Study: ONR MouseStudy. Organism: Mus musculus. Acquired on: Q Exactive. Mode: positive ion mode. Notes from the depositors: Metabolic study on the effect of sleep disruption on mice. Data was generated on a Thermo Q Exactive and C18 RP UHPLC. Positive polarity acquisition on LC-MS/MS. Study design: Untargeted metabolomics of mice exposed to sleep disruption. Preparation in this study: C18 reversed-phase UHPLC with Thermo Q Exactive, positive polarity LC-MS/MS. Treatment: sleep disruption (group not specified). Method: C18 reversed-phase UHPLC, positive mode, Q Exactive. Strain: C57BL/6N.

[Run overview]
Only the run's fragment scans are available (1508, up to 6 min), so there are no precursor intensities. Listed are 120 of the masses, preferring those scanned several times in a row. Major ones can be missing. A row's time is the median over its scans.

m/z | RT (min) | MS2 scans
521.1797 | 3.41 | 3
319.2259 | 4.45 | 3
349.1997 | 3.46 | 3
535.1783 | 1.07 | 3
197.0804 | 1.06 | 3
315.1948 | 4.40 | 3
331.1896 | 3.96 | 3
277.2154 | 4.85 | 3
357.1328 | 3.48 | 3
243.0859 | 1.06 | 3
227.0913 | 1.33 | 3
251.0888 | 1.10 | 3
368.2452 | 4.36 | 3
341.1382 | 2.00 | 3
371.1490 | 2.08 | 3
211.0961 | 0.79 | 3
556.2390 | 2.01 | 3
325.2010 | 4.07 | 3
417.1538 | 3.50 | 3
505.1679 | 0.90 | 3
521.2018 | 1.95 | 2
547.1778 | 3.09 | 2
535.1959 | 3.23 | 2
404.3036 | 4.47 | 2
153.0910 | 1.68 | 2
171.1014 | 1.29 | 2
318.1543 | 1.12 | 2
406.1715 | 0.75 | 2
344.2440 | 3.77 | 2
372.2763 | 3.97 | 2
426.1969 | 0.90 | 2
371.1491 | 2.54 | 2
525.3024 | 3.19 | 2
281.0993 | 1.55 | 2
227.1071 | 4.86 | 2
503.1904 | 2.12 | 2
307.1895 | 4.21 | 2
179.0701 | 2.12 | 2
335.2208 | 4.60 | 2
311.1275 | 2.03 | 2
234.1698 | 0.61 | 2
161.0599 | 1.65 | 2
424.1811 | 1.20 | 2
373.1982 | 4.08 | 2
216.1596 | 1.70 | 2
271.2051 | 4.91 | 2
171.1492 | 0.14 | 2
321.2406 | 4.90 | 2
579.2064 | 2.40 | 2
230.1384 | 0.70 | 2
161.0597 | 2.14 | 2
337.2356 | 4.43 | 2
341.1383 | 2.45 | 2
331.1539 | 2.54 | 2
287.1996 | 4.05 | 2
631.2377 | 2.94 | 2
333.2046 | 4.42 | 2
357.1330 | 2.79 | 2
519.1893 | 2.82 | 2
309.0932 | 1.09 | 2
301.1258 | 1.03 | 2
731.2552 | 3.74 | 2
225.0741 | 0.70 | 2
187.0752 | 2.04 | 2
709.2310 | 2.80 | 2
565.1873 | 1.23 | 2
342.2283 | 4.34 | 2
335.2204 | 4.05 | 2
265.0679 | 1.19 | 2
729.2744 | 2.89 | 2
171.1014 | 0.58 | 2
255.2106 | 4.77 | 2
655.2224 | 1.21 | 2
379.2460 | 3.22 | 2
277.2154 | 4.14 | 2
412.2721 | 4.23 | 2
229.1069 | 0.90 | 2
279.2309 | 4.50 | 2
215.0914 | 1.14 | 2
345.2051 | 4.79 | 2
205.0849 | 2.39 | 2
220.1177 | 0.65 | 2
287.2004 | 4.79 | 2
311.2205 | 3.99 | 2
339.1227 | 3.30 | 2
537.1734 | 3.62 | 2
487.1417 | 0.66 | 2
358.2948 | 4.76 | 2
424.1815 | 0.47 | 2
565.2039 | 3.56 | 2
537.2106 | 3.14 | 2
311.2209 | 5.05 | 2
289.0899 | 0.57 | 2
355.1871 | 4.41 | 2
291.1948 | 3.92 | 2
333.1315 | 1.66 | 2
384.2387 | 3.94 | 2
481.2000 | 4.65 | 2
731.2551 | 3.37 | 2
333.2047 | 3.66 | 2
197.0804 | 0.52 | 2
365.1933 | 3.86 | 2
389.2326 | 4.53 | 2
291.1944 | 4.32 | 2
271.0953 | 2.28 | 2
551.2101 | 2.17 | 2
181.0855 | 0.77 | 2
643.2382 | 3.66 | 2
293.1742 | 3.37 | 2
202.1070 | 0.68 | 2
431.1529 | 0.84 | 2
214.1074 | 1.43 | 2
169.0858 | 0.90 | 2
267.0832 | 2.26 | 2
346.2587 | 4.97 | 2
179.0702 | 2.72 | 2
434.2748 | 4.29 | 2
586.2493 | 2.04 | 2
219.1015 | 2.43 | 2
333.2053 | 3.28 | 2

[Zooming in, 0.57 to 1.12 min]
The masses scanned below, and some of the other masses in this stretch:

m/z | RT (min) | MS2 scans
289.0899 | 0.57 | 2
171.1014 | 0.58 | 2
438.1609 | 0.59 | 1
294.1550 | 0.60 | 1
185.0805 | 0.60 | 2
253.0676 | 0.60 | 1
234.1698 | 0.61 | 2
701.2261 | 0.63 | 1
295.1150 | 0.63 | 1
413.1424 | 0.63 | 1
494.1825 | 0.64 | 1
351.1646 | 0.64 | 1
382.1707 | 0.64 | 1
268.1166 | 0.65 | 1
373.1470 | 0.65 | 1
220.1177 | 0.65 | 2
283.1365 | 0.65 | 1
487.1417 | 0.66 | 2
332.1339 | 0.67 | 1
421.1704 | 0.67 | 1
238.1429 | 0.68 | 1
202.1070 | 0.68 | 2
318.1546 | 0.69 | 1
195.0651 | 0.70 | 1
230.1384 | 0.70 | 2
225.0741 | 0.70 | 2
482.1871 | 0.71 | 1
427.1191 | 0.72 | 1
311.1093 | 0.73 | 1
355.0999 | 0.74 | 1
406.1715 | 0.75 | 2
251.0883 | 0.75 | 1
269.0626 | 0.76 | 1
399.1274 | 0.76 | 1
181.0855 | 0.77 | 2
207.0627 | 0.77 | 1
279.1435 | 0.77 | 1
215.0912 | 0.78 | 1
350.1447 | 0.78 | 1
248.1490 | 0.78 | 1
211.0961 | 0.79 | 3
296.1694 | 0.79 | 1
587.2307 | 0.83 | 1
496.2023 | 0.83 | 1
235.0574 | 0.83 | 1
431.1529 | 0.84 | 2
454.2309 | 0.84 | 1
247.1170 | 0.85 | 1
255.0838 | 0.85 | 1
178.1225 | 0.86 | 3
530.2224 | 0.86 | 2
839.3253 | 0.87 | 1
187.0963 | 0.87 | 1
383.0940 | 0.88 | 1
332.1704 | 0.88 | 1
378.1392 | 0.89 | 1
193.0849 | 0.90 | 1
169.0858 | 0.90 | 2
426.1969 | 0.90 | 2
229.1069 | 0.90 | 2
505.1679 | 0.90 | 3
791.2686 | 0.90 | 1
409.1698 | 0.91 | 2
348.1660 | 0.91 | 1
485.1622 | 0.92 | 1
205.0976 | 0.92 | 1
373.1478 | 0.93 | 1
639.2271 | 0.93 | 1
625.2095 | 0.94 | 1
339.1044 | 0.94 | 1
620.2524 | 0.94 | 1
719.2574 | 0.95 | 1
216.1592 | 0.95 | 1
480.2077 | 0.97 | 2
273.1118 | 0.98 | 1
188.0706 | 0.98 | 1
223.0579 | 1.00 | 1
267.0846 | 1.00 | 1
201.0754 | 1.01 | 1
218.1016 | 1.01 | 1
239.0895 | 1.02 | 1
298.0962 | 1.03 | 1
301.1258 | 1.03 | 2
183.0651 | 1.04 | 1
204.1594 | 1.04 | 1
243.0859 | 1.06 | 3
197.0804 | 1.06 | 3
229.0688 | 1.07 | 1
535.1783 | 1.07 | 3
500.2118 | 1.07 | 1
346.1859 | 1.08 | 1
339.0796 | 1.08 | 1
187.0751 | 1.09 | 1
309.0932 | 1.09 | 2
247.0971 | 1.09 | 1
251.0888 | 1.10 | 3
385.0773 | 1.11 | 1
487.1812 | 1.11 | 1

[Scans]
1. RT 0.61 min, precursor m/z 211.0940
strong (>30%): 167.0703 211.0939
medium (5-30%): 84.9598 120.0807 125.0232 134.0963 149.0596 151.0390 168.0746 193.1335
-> By mass alone: 134.0963 C9H12N+, 120.0807 C8H10N+. Often a marker: 120.0807 (phenylalanine immonium); isomers are possible.

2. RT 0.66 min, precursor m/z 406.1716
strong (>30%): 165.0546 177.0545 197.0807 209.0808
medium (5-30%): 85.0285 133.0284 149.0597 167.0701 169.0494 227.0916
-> Ion C17H28NO10+, likely [M+NH4]+ of C17H24O10; structure open.
Structure candidates for C17H24O10 [M+NH4]+, most likely first: COc1cc(C2OC3C(OC2CO)OC(CO)C(O)C3O)cc(OC)c1O: 6% | COc1ccc(C2OC3C(OC2CO)OC(CO)C(O)C3O)c(OC)c1O: 6% | something else: 88%
Annotated peaks: m/z 227.0916 C11H15O5+ (loss of C6H13NO5) | m/z 209.0808 C11H13O4+ (loss of C6H15NO6) | m/z 197.0807 C10H13O4+ | m/z 177.0545 C10H9O3+ | m/z 169.0494 C8H9O4+ | m/z 167.0701 C9H11O3+ | m/z 165.0546 C9H9O3+ | m/z 149.0597 C9H9O2+ | m/z 133.0284 C8H5O2+ | m/z 85.0285 C4H5O2+

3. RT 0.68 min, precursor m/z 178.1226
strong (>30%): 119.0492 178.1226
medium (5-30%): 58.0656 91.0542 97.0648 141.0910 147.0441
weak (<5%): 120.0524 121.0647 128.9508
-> The ion is C11H16NO+.
Structure candidates for C11H16NO [M]+, most likely first: (3-formylphenyl)methyl-trimethylazanium, C[N+](C)(C)Cc1cccc(C=O)c1: 34% | (2-formylphenyl)methyl-trimethylazanium, C[N+](C)(C)Cc1ccccc1C=O: 27% | trimethyl(phenacyl)azanium, C[N+](C)(C)CC(=O)c1ccccc1: 16% | (4-formylphenyl)methyl-trimethylazanium, C[N+](C)(C)Cc1ccc(C=O)cc1: 4% | something else: 19%
Annotated peaks: m/z 178.1226 C11H16NO+ (precursor) | m/z 119.0492 C8H7O+ (loss of C3H9N) | m/z 97.0648 C6H9O+ (loss of C5H7N) | m/z 91.0542 C7H7+ (loss of C4H9NO) | m/z 58.0656 C3H8N+ (loss of C8H8O)

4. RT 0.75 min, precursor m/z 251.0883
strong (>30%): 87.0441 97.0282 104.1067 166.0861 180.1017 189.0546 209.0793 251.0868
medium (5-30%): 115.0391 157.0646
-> By mass alone: 115.0391 C5H7O3+, 104.1067 C5H14NO+, 87.0441 C4H7O2+. Often a marker: 104.1067 (choline); isomers are possible.

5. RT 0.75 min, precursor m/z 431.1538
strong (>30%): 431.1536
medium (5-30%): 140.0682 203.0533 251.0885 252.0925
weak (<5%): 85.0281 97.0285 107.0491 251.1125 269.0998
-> Ion C17H28NaO11+, likely [M+Na]+ of C17H28O11; structure open. Class: Prenol lipids.
Annotated peaks: m/z 431.1536 C17H28NaO11+ (precursor) | m/z 269.0998 C11H18NaO6+ (loss of C6H10O5) | m/z 251.1125 C10H19O7+ (loss of C7H9NaO4) | m/z 251.0885 C11H16NaO5+ (loss of C6H12O6) | m/z 203.0533 C6H12NaO6+ | m/z 107.0491 C7H7O+ | m/z 97.0285 C5H5O2+ | m/z 85.0281 C4H5O2+

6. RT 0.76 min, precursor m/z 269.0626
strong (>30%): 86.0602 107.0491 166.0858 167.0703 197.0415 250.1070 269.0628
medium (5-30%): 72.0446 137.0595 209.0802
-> Ion formula probably C10H14NaO7+. This scan alone may not settle the call.

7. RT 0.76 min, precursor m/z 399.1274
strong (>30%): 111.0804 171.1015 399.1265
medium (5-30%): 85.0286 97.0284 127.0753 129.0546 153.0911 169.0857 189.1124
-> By mass alone: 85.0286 C4H5O2+.

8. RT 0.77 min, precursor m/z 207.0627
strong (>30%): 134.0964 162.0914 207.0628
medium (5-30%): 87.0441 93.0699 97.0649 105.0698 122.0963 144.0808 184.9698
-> By mass alone: 105.0698 C8H9+, 93.0699 C7H9+, 87.0441 C4H7O2+.

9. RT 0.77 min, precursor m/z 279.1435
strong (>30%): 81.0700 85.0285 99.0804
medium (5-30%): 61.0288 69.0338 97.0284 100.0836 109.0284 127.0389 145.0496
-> Ion C12H23O7+, likely [M+H]+ of C12H22O7; structure open. Class: Organooxygen compounds.
Structure candidates for C12H22O7 [M+H]+, most likely first: OCC1OC(OC2CCC(O)CC2)C(O)C(O)C1O: 14% | OCC1OC(OC2CCCCC2O)C(O)C(O)C1O (in silico): 9% | something else: 77%
Annotated peaks: m/z 145.0496 C6H9O4+ (loss of C6H14O3) | m/z 127.0389 C6H7O3+ | m/z 109.0284 C6H5O2+ | m/z 99.0804 C6H11O+ (loss of C6H12O6) | m/z 97.0284 C5H5O2+ | m/z 85.0285 C4H5O2+ (loss of C8H18O5) | m/z 81.0700 C6H9+ (loss of C6H14O7) | m/z 69.0338 C4H5O+ | m/z 61.0288 C2H5O2+

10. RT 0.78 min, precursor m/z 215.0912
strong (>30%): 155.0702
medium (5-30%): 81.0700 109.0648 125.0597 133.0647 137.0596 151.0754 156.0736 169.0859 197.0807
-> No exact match. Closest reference: Papyracillic acid A, C=C1C(C)C(C)(O)OC12OC(=O)C=C2OC ([M+H]+ 227.0914), shifted by -12.0000 (-C). Formula C10H14O5, [M+H]+. The formula is firmer than the structure.
Annotated peaks: m/z 197.0807 C10H13O4+ (loss of H2O) | m/z 169.0859 C9H13O3+ (loss of CH2O2) | m/z 155.0702 C8H11O3+ (loss of C2H4O2) | m/z 151.0754 C9H11O2+ (loss of CH2O2 + H2O) | m/z 125.0597 C7H9O2+ (loss of C3H6O3) | m/z 109.0648 C7H9O+ (loss of C3H6O4) | m/z 81.0700 C6H9+ (loss of C4H6O5)

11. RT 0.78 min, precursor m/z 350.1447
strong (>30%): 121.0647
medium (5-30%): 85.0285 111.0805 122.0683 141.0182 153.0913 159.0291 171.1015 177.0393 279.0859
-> Ion C14H24NO9+, likely [M+NH4]+ of C14H20O9; structure open.
Annotated peaks: m/z 279.0859 C14H15O6+ | m/z 177.0393 C6H9O6+ (loss of C8H15NO3) | m/z 171.1015 C9H15O3+ (loss of C5H9NO6) | m/z 159.0291 C6H7O5+ (loss of C8H17NO4) | m/z 153.0913 C9H13O2+ (loss of C5H11NO7) | m/z 141.0182 C6H5O4+ | m/z 111.0805 C7H11O+ | m/z 85.0285 C4H5O2+

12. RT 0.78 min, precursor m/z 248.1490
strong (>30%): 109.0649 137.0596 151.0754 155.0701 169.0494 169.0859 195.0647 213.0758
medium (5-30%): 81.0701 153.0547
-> The ion is C11H22NO5+. Another ion of the same compound would help confirm this.
Annotated peaks: m/z 169.0859 C9H13O3+ | m/z 155.0701 C8H11O3+ | m/z 153.0547 C8H9O3+ | m/z 151.0754 C9H11O2+ | m/z 109.0649 C7H9O+ | m/z 81.0701 C6H9+ (loss of C5H13NO5)

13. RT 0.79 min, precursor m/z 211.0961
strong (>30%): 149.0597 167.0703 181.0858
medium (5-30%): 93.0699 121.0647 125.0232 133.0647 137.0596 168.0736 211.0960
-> Ion C11H15O4+, likely [M+H]+ of C11H14O4; structure open. This scan alone may not settle the call.
Structure candidates for C11H14O4 [M+H]+, most likely first: Sinapyl alcohol, COc1cc(C=CCO)cc(OC)c1O: 27% | CC=C1COC(OC)C2=C1CCOC2=O: 10% | C=CC1C(OC)OC=C2C(=O)OCCC21: 7% | something else: 56%
Annotated peaks: m/z 211.0960 C11H15O4+ (precursor) | m/z 181.0858 C10H13O3+ (loss of CH2O) | m/z 167.0703 C9H11O3+ (loss of C2H4O) | m/z 149.0597 C9H9O2+ (loss of C2H6O2) | m/z 133.0647 C9H9O+ (loss of C2H6O3) | m/z 125.0232 C6H5O3+ (loss of C5H10O) | m/z 93.0699 C7H9+ (loss of C4H6O4)

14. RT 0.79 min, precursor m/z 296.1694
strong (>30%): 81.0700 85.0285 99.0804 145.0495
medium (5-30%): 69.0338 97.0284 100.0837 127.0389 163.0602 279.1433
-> Comes out with scan 9, and together they fit one molecule, C12H22O7, as [M+H]+ there and [M+NH4]+ here. So this ion is probably C12H26NO7+.
Structure candidates for C12H22O7 [M+NH4]+, most likely first: OCC1OC(OC2CCC(O)CC2)C(O)C(O)C1O: 6% | OCC1OC(OC2CCCCC2O)C(O)C(O)C1O (in silico): 4% | something else: 90%
Annotated peaks: m/z 279.1433 C12H23O7+ (loss of NH3) | m/z 163.0602 C6H11O5+ (loss of C6H15NO2) | m/z 145.0495 C6H9O4+ | m/z 127.0389 C6H7O3+ | m/z 99.0804 C6H11O+ (loss of C6H15NO6) | m/z 97.0284 C5H5O2+ | m/z 85.0285 C4H5O2+ | m/z 81.0700 C6H9+ | m/z 69.0338 C4H5O+

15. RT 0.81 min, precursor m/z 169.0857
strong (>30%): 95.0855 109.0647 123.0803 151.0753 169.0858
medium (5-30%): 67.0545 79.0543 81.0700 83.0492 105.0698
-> The ion is C9H13O3+.
Annotated peaks: m/z 169.0858 C9H13O3+ (precursor) | m/z 151.0753 C9H11O2+ (loss of H2O) | m/z 123.0803 C8H11O+ (loss of CH2O2) | m/z 109.0647 C7H9O+ (loss of C2H4O2) | m/z 105.0698 C8H9+ (loss of CH2O2 + H2O) | m/z 95.0855 C7H11+ (loss of C2H2O3) | m/z 83.0492 C5H7O+ (loss of C4H6O2) | m/z 81.0700 C6H9+ (loss of C3H4O3) | m/z 79.0543 C6H7+ (loss of C3H6O3) | m/z 67.0545 C5H7+ (loss of C4H6O3)

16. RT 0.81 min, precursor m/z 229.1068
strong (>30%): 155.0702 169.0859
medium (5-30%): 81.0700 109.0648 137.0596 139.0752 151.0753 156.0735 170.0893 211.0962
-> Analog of 1-(2-hydroxy-4,6-dimethoxyphenyl)-2-methoxyethan-1-one (COCC(=O)c1c(O)cc(OC)cc1OC); mass difference +2.0157, +H2. Likely C11H16O5, observed as [M+H]+. The scaffold is a hypothesis.
Annotated peaks: m/z 211.0962 C11H15O4+ (loss of H2O) | m/z 169.0859 C9H13O3+ (loss of C2H4O2) | m/z 155.0702 C8H11O3+ (loss of C3H6O2) | m/z 151.0753 C9H11O2+ (loss of C2H6O3) | m/z 139.0752 C8H11O2+ (loss of C3H6O3) | m/z 109.0648 C7H9O+ (loss of C4H8O4) | m/z 81.0700 C6H9+ (loss of C5H8O5)

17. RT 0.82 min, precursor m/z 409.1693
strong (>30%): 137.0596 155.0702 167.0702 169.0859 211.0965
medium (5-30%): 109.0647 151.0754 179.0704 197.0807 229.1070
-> Comes out with scan 5, and the two masses fit one molecule, C17H28O11, as [M+Na]+ there and [M+H]+ here. So this ion is probably C17H29O11+.
Annotated peaks: m/z 229.1070 C11H17O5+ (loss of C6H12O6) | m/z 211.0965 C11H15O4+ (loss of C6H14O7) | m/z 197.0807 C10H13O4+ | m/z 179.0704 C10H11O3+ | m/z 169.0859 C9H13O3+ | m/z 167.0702 C9H11O3+ | m/z 155.0702 C8H11O3+ | m/z 151.0754 C9H11O2+ | m/z 109.0647 C7H9O+

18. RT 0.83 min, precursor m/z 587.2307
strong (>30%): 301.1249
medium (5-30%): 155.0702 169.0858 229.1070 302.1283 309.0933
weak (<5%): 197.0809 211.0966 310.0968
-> Ranked ion formulas (unconfirmed): C25H40NaO14+, score 0.17.

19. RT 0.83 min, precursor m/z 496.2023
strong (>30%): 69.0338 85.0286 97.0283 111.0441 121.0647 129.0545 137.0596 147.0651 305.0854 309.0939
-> Ion C20H34NO13+, likely [M+NH4]+ of C20H30O13; structure open.
Annotated peaks: m/z 305.0854 C12H17O9+ (loss of C8H17NO4) | m/z 147.0651 C6H11O4+ | m/z 129.0545 C6H9O3+ | m/z 111.0441 C6H7O2+ | m/z 97.0283 C5H5O2+ | m/z 85.0286 C4H5O2+ | m/z 69.0338 C4H5O+

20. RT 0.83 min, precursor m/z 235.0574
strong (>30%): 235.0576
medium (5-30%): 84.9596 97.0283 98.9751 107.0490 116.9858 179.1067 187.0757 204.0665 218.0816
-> Ion formula probably C10H12NaO5+. Class: Pyrans.
Structure candidates for C10H12O5 [M+Na]+, most likely first: Asperlin, CC(=O)OC1C=CC(=O)OC1C1OC1C: 47% | something else: 53%
Annotated peaks: m/z 235.0576 C10H12NaO5+ (precursor) | m/z 107.0490 C7H7O+ (loss of C3H5NaO4) | m/z 97.0283 C5H5O2+ (loss of C5H7NaO3)

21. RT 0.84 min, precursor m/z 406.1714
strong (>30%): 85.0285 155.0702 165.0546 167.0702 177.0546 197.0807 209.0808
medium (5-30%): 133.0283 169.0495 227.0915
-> Ion C17H28NO10+, likely [M+NH4]+ of C17H24O10; structure open.
Structure candidates for C17H24O10 [M+NH4]+, most likely first: COc1cc(C2OC3C(OC2CO)OC(CO)C(O)C3O)cc(OC)c1O: 6% | COc1ccc(C2OC3C(OC2CO)OC(CO)C(O)C3O)c(OC)c1O: 6% | something else: 88%
Annotated peaks: m/z 227.0915 C11H15O5+ (loss of C6H13NO5) | m/z 209.0808 C11H13O4+ (loss of C6H15NO6) | m/z 197.0807 C10H13O4+ | m/z 177.0546 C10H9O3+ | m/z 169.0495 C8H9O4+ | m/z 167.0702 C9H11O3+ | m/z 165.0546 C9H9O3+ | m/z 155.0702 C8H11O3+ | m/z 133.0283 C8H5O2+ | m/z 85.0285 C4H5O2+

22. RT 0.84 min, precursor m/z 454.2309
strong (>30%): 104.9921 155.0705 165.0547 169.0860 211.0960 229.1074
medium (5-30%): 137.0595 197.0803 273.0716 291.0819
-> Ion C19H36NO11+, likely [M+NH4]+ of C19H32O11; structure open.
Annotated peaks: m/z 229.1074 C11H17O5+ | m/z 211.0960 C11H15O4+ | m/z 197.0803 C10H13O4+ | m/z 169.0860 C9H13O3+ | m/z 165.0547 C9H9O3+ | m/z 155.0705 C8H11O3+

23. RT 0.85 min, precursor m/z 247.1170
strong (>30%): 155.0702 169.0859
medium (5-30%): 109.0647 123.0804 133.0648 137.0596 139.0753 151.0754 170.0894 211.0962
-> Ion C11H19O6+, likely [M+H]+ of C11H18O6; structure open.
Annotated peaks: m/z 211.0962 C11H15O4+ (loss of 2 H2O) | m/z 169.0859 C9H13O3+ (loss of C2H6O3) | m/z 155.0702 C8H11O3+ (loss of C3H8O3) | m/z 151.0754 C9H11O2+ | m/z 139.0753 C8H11O2+ (loss of C3H8O4) | m/z 133.0648 C9H9O+ | m/z 123.0804 C8H11O+ (loss of C3H8O5) | m/z 109.0647 C7H9O+ (loss of C4H10O5)

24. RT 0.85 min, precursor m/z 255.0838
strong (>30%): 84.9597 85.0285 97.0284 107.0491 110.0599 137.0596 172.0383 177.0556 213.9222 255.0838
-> The ion is C10H16NaO6+. Another ion of the same compound would help confirm this.
Annotated peaks: m/z 255.0838 C10H16NaO6+ (precursor) | m/z 177.0556 C10H9O3+ | m/z 107.0491 C7H7O+ | m/z 97.0284 C5H5O2+ (loss of C5H11NaO4) | m/z 85.0285 C4H5O2+ (loss of C6H11NaO4)

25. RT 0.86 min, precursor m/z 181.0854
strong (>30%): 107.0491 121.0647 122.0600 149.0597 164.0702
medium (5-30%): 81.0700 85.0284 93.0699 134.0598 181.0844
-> The ion is C10H13O3+.
Structure candidates for C10H12O3 [M+H]+, most likely first: methyl (E)-3-(3-oxocyclohexen-1-yl)prop-2-enoate, COC(=O)C=CC1=CC(=O)CCC1: 15% | something else: 85%
Annotated peaks: m/z 181.0844 C10H13O3+ (precursor) | m/z 149.0597 C9H9O2+ (loss of CH4O) | m/z 107.0491 C7H7O+ (loss of C3H6O2) | m/z 93.0699 C7H9+ (loss of C3H4O3) | m/z 85.0284 C4H5O2+ (loss of C6H8O) | m/z 81.0700 C6H9+ (loss of C4H4O3)

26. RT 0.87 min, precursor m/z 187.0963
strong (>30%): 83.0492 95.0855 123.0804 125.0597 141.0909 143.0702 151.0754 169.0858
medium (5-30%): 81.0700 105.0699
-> The ion is C9H15O4+.
Annotated peaks: m/z 169.0858 C9H13O3+ (loss of H2O) | m/z 151.0754 C9H11O2+ (loss of 2 H2O) | m/z 143.0702 C7H11O3+ (loss of C2H4O) | m/z 141.0909 C8H13O2+ (loss of CH2O2) | m/z 125.0597 C7H9O2+ (loss of C2H6O2) | m/z 123.0804 C8H11O+ (loss of CH2O2 + H2O) | m/z 105.0699 C8H9+ | m/z 95.0855 C7H11+ (loss of C2H4O4) | m/z 83.0492 C5H7O+ (loss of C4H8O3) | m/z 81.0700 C6H9+ (loss of C3H6O4)

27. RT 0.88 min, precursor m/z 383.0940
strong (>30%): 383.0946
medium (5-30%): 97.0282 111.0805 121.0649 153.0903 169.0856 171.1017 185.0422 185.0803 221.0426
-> Ion C15H20NaO10+, likely [M+Na]+ of C15H20O10; structure open.
Annotated peaks: m/z 383.0946 C15H20NaO10+ (precursor) | m/z 221.0426 C9H10NaO5+ (loss of C6H10O5) | m/z 185.0803 C9H13O4+ (loss of C6H7NaO6) | m/z 185.0422 C6H10NaO5+ (loss of C9H10O5) | m/z 171.1017 C9H15O3+ | m/z 169.0856 C9H13O3+ | m/z 153.0903 C9H13O2+ | m/z 111.0805 C7H11O+ | m/z 97.0282 C5H5O2+

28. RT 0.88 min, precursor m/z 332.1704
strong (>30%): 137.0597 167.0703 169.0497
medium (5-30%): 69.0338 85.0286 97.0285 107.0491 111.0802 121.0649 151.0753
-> By mass alone: 85.0286 C4H5O2+, 69.0338 C4H5O+.

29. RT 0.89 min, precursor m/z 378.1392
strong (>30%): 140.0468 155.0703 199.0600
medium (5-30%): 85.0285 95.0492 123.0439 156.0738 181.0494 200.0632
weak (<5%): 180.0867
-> Elutes with scan 27, and the two masses fit one molecule, C15H20O10, as [M+Na]+ there and [M+NH4]+ here. [M+NH4]+ of C15H20O10: Glucosyringic acid, COc1cc(C(=O)O)cc(OC)c1OC1OC(CO)C(O)C(O)C1O, or an isomer much like it. Class: Tannins.
Structure candidates for C15H20O10 [M+NH4]+, most likely first: Glucosyringic acid, COc1cc(C(=O)O)cc(OC)c1OC1OC(CO)C(O)C(O)C1O: 40% | Benzoic acid + 1O, 2MeO, O-Hex, COc1cc(C(=O)OC2OC(CO)C(O)C(O)C2O)cc(OC)c1O: 12% | something else: 48%
Annotated peaks: m/z 199.0600 C9H11O5+ (loss of C6H13NO5) | m/z 181.0494 C9H9O4+ (loss of C6H15NO6) | m/z 180.0867 C6H14NO5+ (loss of C9H10O5) | m/z 155.0703 C8H11O3+ | m/z 140.0468 C7H8O3+• | m/z 123.0439 C7H7O2+ | m/z 95.0492 C6H7O+ | m/z 85.0285 C4H5O2+

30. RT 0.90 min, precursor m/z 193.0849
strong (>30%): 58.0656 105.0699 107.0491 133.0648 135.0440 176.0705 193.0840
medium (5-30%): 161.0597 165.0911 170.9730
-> Losses from the precursor: CO to 165.0911, CH4O to 161.0597, C2H4O2 to 133.0648. By mass alone: 105.0699 C8H9+, 58.0656 C3H8N+.

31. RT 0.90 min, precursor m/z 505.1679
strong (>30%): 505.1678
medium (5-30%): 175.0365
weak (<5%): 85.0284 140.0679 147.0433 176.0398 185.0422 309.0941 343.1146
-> Ion C23H30NaO11+, likely [M+Na]+ of C23H30O11; structure open.
Structure candidates for C23H30O11 [M+Na]+, most likely first: COc1cc(C(CO)C(O)c2ccc(OC3OC(CO)C(O)C(O)C3O)c(OC)c2)ccc1O: 15% | something else: 85%
Annotated peaks: m/z 505.1678 C23H30NaO11+ (precursor) | m/z 343.1146 C17H20NaO6+ (loss of C6H10O5) | m/z 309.0941 C13H18NaO7+ (loss of C10H12O4) | m/z 185.0422 C6H10NaO5+ | m/z 175.0365 C8H8NaO3+ | m/z 147.0433 C9H7O2+ | m/z 85.0284 C4H5O2+

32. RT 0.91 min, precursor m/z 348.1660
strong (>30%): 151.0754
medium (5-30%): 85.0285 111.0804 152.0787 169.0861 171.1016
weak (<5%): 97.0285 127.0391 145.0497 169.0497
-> Likely COc1cc(CCO)ccc1OC1OC(CO)C(O)C(O)C1O or a close isomer (C15H22O8, [M+NH4]+). Class: Organooxygen compounds.
Structure candidates for C15H22O8 [M+NH4]+, most likely first: COc1cc(CCO)ccc1OC1OC(CO)C(O)C(O)C1O: 12% | COc1cc(CCOC2OC(CO)C(O)C(O)C2O)ccc1O: 8% | COc1ccc(CCO)cc1OC1OC(CO)C(O)C(O)C1O (in silico): 3% | something else: 77%
Annotated peaks: m/z 171.1016 C9H15O3+ (loss of C6H11NO5) | m/z 169.0861 C9H13O3+ (loss of C6H13NO5) | m/z 169.0497 C8H9O4+ (loss of C7H17NO4) | m/z 151.0754 C9H11O2+ (loss of C6H15NO6) | m/z 145.0497 C6H9O4+ | m/z 127.0391 C6H7O3+ | m/z 111.0804 C7H11O+ | m/z 97.0285 C5H5O2+ | m/z 85.0285 C4H5O2+

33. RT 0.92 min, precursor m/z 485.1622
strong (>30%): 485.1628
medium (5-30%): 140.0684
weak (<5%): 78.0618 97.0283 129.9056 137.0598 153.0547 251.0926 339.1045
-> The ion is C20H30NaO12+. Another ion of the same compound would help confirm this.

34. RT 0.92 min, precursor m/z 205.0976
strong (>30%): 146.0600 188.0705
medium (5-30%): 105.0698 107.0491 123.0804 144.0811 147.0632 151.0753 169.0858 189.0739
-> [M+H]+ of C11H12N2O2. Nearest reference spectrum Tryptophan, NC(Cc1c[nH]c2ccccc12)C(=O)O; the fit is partial, so an isomer is as likely. Ambiguous: O=C(O)CNCc1c[nH]c2ccccc12 fits too. Compound class: Organoheterocyclic compounds > Indoles and derivatives.
Annotated peaks: m/z 188.0705 C11H10NO2+ (loss of NH3) | m/z 146.0600 C9H8NO+ (loss of C2H5NO) | m/z 144.0811 C10H10N+ (loss of CH3NO2)

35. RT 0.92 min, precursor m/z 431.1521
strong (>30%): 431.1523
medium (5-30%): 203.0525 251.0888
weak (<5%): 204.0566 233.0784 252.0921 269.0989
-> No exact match. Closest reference: Harpagide, CC1(O)CC(O)C2(O)C=COC(OC3OC(CO)C(O)C(O)C3O)C12 ([M+Na]+ 387.1262), shifted by +44.0262 (+C2H4O). Ion C17H28NaO11+, neutral C17H28O11. The link is tentative.
Annotated peaks: m/z 431.1523 C17H28NaO11+ (precursor) | m/z 269.0989 C11H18NaO6+ (loss of C6H10O5) | m/z 251.0888 C11H16NaO5+ (loss of C6H12O6) | m/z 233.0784 C11H14NaO4+ (loss of C6H14O7) | m/z 203.0525 C6H12NaO6+

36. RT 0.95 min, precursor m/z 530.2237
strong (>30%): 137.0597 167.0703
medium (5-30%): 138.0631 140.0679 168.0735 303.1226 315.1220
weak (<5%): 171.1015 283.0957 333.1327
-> Ion C24H36NO12+, likely [M+NH4]+ of C24H32O12; structure open.
Annotated peaks: m/z 303.1226 C17H19O5+ | m/z 167.0703 C9H11O3+

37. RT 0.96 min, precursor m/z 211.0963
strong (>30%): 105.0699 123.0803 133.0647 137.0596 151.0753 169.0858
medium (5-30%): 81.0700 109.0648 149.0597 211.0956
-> Elutes with scan 23, and together they fit one molecule, C11H18O6, as [M+H]+ there and [M+H-2H2O]+ here. The ion is then C11H15O4+.
Annotated peaks: m/z 211.0956 C11H15O4+ (precursor) | m/z 169.0858 C9H13O3+ (loss of C2H2O) | m/z 151.0753 C9H11O2+ (loss of C2H4O2) | m/z 149.0597 C9H9O2+ (loss of C2H6O2) | m/z 133.0647 C9H9O+ (loss of C2H6O3) | m/z 123.0803 C8H11O+ (loss of C3H4O3) | m/z 109.0648 C7H9O+ (loss of C4H6O3) | m/z 105.0699 C8H9+ (loss of C3H6O4) | m/z 81.0700 C6H9+ (loss of C5H6O4)

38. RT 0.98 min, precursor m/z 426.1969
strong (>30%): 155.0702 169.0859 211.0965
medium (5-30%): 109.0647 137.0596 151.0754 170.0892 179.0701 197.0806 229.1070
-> This mass peaks at the same time as that of scan 5, and the two masses fit one molecule, C17H28O11, as [M+Na]+ there and [M+NH4]+ here. That would make the ion C17H32NO11+.
Annotated peaks: m/z 229.1070 C11H17O5+ (loss of C6H15NO6) | m/z 211.0965 C11H15O4+ | m/z 197.0806 C10H13O4+ | m/z 179.0701 C10H11O3+ | m/z 169.0859 C9H13O3+ | m/z 155.0702 C8H11O3+ | m/z 151.0754 C9H11O2+ | m/z 109.0647 C7H9O+

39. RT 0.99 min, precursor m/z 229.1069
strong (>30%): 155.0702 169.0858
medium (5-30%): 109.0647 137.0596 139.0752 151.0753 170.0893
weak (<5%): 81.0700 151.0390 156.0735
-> Comes out with scan 23, and the two masses fit one molecule, C11H18O6, as [M+H]+ there and [M+H-H2O]+ here. The ion is then C11H17O5+.
Annotated peaks: m/z 169.0858 C9H13O3+ (loss of C2H4O2) | m/z 155.0702 C8H11O3+ (loss of C3H6O2) | m/z 151.0753 C9H11O2+ (loss of C2H6O3) | m/z 151.0390 C8H7O3+ | m/z 139.0752 C8H11O2+ (loss of C3H6O3) | m/z 109.0647 C7H9O+ (loss of C4H8O4) | m/z 81.0700 C6H9+ (loss of C5H8O5)

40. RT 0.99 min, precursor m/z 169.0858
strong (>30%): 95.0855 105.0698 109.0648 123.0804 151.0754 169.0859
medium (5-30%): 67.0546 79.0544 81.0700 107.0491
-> The ion is C9H13O3+.
Annotated peaks: m/z 169.0859 C9H13O3+ (precursor) | m/z 151.0754 C9H11O2+ (loss of H2O) | m/z 123.0804 C8H11O+ (loss of CH2O2) | m/z 109.0648 C7H9O+ (loss of C2H4O2) | m/z 107.0491 C7H7O+ (loss of C2H6O2) | m/z 105.0698 C8H9+ (loss of CH2O2 + H2O) | m/z 95.0855 C7H11+ (loss of C2H2O3) | m/z 81.0700 C6H9+ (loss of C3H4O3) | m/z 79.0544 C6H7+ (loss of C3H6O3) | m/z 67.0546 C5H7+ (loss of C4H6O3)

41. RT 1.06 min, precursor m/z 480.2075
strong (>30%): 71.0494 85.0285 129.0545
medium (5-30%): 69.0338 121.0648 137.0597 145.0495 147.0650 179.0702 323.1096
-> Level 3: C20H30O12 | [M+NH4]+ | Verbasoside or isomer | CC1OC(OC2C(O)C(CO)OC(OCCc3ccc(O)c(O)c3)C2O)C(O)C(O)C1O. (Organic oxygen compounds / Organooxygen compounds).
Annotated peaks: m/z 179.0702 C10H11O3+ | m/z 147.0650 C6H11O4+ | m/z 145.0495 C6H9O4+ | m/z 129.0545 C6H9O3+ | m/z 85.0285 C4H5O2+ | m/z 71.0494 C4H7O+ | m/z 69.0338 C4H5O+

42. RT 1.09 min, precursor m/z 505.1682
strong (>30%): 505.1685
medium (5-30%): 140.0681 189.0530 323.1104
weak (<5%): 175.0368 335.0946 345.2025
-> Ion C23H30NaO11+, likely [M+Na]+ of C23H30O11; structure open. This scan alone may not settle the call.
Structure candidates for C23H30O11 [M+Na]+, most likely first: COc1cc(C(CO)C(O)c2ccc(OC3OC(CO)C(O)C(O)C3O)c(OC)c2)ccc1O: 12% | something else: 88%
Annotated peaks: m/z 505.1685 C23H30NaO11+ (precursor) | m/z 335.0946 C11H20NaO10+ (loss of C12H10O) | m/z 189.0530 C9H10NaO3+ | m/z 175.0368 C8H8NaO3+

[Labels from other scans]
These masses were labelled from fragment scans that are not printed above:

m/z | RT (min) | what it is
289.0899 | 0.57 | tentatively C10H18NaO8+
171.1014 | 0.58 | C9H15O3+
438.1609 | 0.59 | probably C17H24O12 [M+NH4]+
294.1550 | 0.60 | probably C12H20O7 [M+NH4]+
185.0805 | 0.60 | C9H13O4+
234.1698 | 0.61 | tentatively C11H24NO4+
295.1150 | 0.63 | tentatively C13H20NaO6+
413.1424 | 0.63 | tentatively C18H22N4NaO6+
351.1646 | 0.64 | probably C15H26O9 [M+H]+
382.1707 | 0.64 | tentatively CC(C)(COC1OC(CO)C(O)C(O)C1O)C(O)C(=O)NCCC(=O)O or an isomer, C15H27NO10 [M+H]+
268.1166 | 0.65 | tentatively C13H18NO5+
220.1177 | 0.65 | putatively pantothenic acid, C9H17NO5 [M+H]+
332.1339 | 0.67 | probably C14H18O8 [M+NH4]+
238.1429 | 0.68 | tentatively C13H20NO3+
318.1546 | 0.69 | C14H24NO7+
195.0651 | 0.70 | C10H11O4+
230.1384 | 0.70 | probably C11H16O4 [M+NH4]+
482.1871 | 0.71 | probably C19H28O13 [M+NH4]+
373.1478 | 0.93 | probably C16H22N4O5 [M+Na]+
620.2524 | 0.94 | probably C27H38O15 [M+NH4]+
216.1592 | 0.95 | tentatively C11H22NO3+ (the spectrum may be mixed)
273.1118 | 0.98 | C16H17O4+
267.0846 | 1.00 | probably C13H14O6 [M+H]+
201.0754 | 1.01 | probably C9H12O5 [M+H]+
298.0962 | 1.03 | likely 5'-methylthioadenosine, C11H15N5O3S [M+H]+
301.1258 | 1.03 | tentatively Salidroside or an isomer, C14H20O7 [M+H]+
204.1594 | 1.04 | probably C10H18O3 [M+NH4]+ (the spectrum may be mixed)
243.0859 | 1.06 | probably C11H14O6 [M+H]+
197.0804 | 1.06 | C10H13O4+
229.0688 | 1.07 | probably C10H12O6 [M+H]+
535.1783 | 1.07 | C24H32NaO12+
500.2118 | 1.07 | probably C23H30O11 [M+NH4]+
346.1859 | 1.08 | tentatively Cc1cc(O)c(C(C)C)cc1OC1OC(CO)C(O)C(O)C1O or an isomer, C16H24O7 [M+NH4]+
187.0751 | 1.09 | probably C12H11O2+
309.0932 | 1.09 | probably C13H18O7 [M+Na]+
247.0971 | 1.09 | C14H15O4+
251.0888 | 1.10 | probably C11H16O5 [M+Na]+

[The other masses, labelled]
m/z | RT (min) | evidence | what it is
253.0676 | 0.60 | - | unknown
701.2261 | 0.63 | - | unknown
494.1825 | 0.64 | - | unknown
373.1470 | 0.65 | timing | probably [M+Na]+ of the molecule that gives 351.1646 (C15H26O9)
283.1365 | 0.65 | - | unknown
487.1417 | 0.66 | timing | probably [M+Na]+ of the molecule that gives 482.1871 (C19H28O13)
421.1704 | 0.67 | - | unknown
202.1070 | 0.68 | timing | probably [M+H-H2O]+ of the molecule that gives 220.1177 (putatively pantothenic acid)
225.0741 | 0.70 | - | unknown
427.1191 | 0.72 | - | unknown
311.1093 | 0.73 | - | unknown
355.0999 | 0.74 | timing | probably [M+Na]+ of the molecule that gives 350.1447 (C14H20O9)
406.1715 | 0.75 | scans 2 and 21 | probably C17H24O10 [M+NH4]+
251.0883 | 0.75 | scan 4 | unknown
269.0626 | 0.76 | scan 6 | tentatively C10H14NaO7+
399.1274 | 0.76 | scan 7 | unknown
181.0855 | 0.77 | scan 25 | C10H13O3+
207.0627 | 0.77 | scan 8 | unknown
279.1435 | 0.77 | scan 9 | probably C12H22O7 [M+H]+
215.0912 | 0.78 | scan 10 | probably C10H14O5 [M+H]+
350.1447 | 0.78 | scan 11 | probably C14H20O9 [M+NH4]+
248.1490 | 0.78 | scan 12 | probably C11H22NO5+
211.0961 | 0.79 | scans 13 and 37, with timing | probably [M+H-2H2O]+ of the molecule that gives 247.1170 (C11H18O6)
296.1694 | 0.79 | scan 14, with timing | probably [M+NH4]+ of the molecule that gives 279.1435 (C12H22O7)
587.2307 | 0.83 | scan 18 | unknown
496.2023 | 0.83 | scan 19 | probably C20H30O13 [M+NH4]+
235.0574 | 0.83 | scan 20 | tentatively C10H12NaO5+
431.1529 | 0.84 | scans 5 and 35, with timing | probably [M+Na]+ of the molecule that gives 409.1698 (C17H28O11)
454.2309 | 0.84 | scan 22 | probably C19H32O11 [M+NH4]+
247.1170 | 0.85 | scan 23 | probably C11H18O6 [M+H]+
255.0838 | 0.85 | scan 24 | probably C10H16NaO6+
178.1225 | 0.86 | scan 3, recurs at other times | C11H16NO+ (perhaps background, or a peak's tail)
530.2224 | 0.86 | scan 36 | probably C24H32O12 [M+NH4]+
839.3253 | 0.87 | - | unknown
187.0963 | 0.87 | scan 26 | C9H15O4+
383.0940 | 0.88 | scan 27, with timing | probably [M+Na]+ of the molecule that gives 378.1392 (Glucosyringic acid or an isomer)
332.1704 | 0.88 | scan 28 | unknown
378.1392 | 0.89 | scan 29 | Glucosyringic acid or an isomer, C15H20O10 [M+NH4]+
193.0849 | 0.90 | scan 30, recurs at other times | unknown (perhaps background, or a peak's tail)
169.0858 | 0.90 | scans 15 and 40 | C9H13O3+
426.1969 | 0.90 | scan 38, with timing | probably [M+NH4]+ of the molecule that gives 409.1698 (C17H28O11)
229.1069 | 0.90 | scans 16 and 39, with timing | probably [M+H-H2O]+ of the molecule that gives 247.1170 (C11H18O6)
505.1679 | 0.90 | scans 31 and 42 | probably C23H30O11 [M+Na]+
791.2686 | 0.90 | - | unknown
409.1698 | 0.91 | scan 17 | probably C17H28O11 [M+H]+
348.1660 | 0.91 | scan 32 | likely COc1cc(CCO)ccc1OC1OC(CO)C(O)C(O)C1O or an isomer, C15H22O8 [M+NH4]+
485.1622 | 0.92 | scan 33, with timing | probably [M+Na]+ of the molecule that gives 480.2077 (tentatively Verbasoside or an isomer)
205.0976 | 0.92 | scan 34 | tentatively Tryptophan or an isomer, C11H12N2O2 [M+H]+
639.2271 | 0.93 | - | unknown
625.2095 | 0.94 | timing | probably [M+Na]+ of the molecule that gives 620.2524 (C27H38O15)
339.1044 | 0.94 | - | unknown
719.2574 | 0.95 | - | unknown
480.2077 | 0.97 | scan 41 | tentatively Verbasoside or an isomer, C20H30O12 [M+NH4]+
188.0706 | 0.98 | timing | probably [M+H-NH3]+ of the molecule that gives 205.0976 (tentatively Tryptophan or an isomer)
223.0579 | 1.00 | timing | probably [M+Na]+ of the molecule that gives 201.0754 (C9H12O5)
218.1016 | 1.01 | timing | probably [M+NH4]+ of the molecule that gives 201.0754 (C9H12O5)
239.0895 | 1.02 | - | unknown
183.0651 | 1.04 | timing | probably [M+H-H2O]+ of the molecule that gives 201.0754 (C9H12O5)
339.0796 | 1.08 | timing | probably [M+K]+ of the molecule that gives 301.1258 (tentatively Salidroside or an isomer)
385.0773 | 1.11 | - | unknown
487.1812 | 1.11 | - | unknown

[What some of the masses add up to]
- At 0.64 min, 2 masses probably come from one molecule, C15H26O9: 351.1646 [M+H]+ and 373.1470 [M+Na]+.
- At 0.65 min, 2 masses probably come from one molecule, putatively pantothenic acid (C9H17NO5): 220.1177 [M+H]+ and 202.1070 [M+H-H2O]+.
- At 0.71 min, 2 masses probably come from one molecule, C19H28O13: 482.1871 [M+NH4]+ and 487.1417 [M+Na]+.
- At 0.77 min, 2 masses probably come from one molecule, C12H22O7: 279.1435 [M+H]+ and 296.1694 [M+NH4]+.
- At 0.78 min, 2 masses probably come from one molecule, C14H20O9: 350.1447 [M+NH4]+ and 355.0999 [M+Na]+.
- At 0.85 min, 3 masses probably come from one molecule, C11H18O6: 247.1170 [M+H]+, 229.1069 [M+H-H2O]+ and 211.0961 [M+H-2H2O]+.
- At 0.89 min, 2 masses probably come from one molecule, Glucosyringic acid or an isomer (C15H20O10): 378.1392 [M+NH4]+ and 383.0940 [M+Na]+.
- At 0.91 min, 3 masses probably come from one molecule, C17H28O11: 409.1698 [M+H]+, 431.1529 [M+Na]+ and 426.1969 [M+NH4]+.
- At 0.92 min, 2 masses probably come from one molecule, tentatively Tryptophan or an isomer (C11H12N2O2): 205.0976 [M+H]+ and 188.0706 [M+H-NH3]+.
- At 0.94 min, 2 masses probably come from one molecule, C27H38O15: 620.2524 [M+NH4]+ and 625.2095 [M+Na]+.
- At 0.97 min, 2 masses probably come from one molecule, tentatively Verbasoside or an isomer (C20H30O12): 480.2077 [M+NH4]+ and 485.1622 [M+Na]+.
- At 1.01 min, 4 masses probably come from one molecule, C9H12O5: 201.0754 [M+H]+, 223.0579 [M+Na]+, 218.1016 [M+NH4]+ and 183.0651 [M+H-H2O]+.
- At 1.03 min, 2 masses probably come from one molecule, tentatively Salidroside or an isomer (C14H20O7): 301.1258 [M+H]+ and 339.0796 [M+K]+.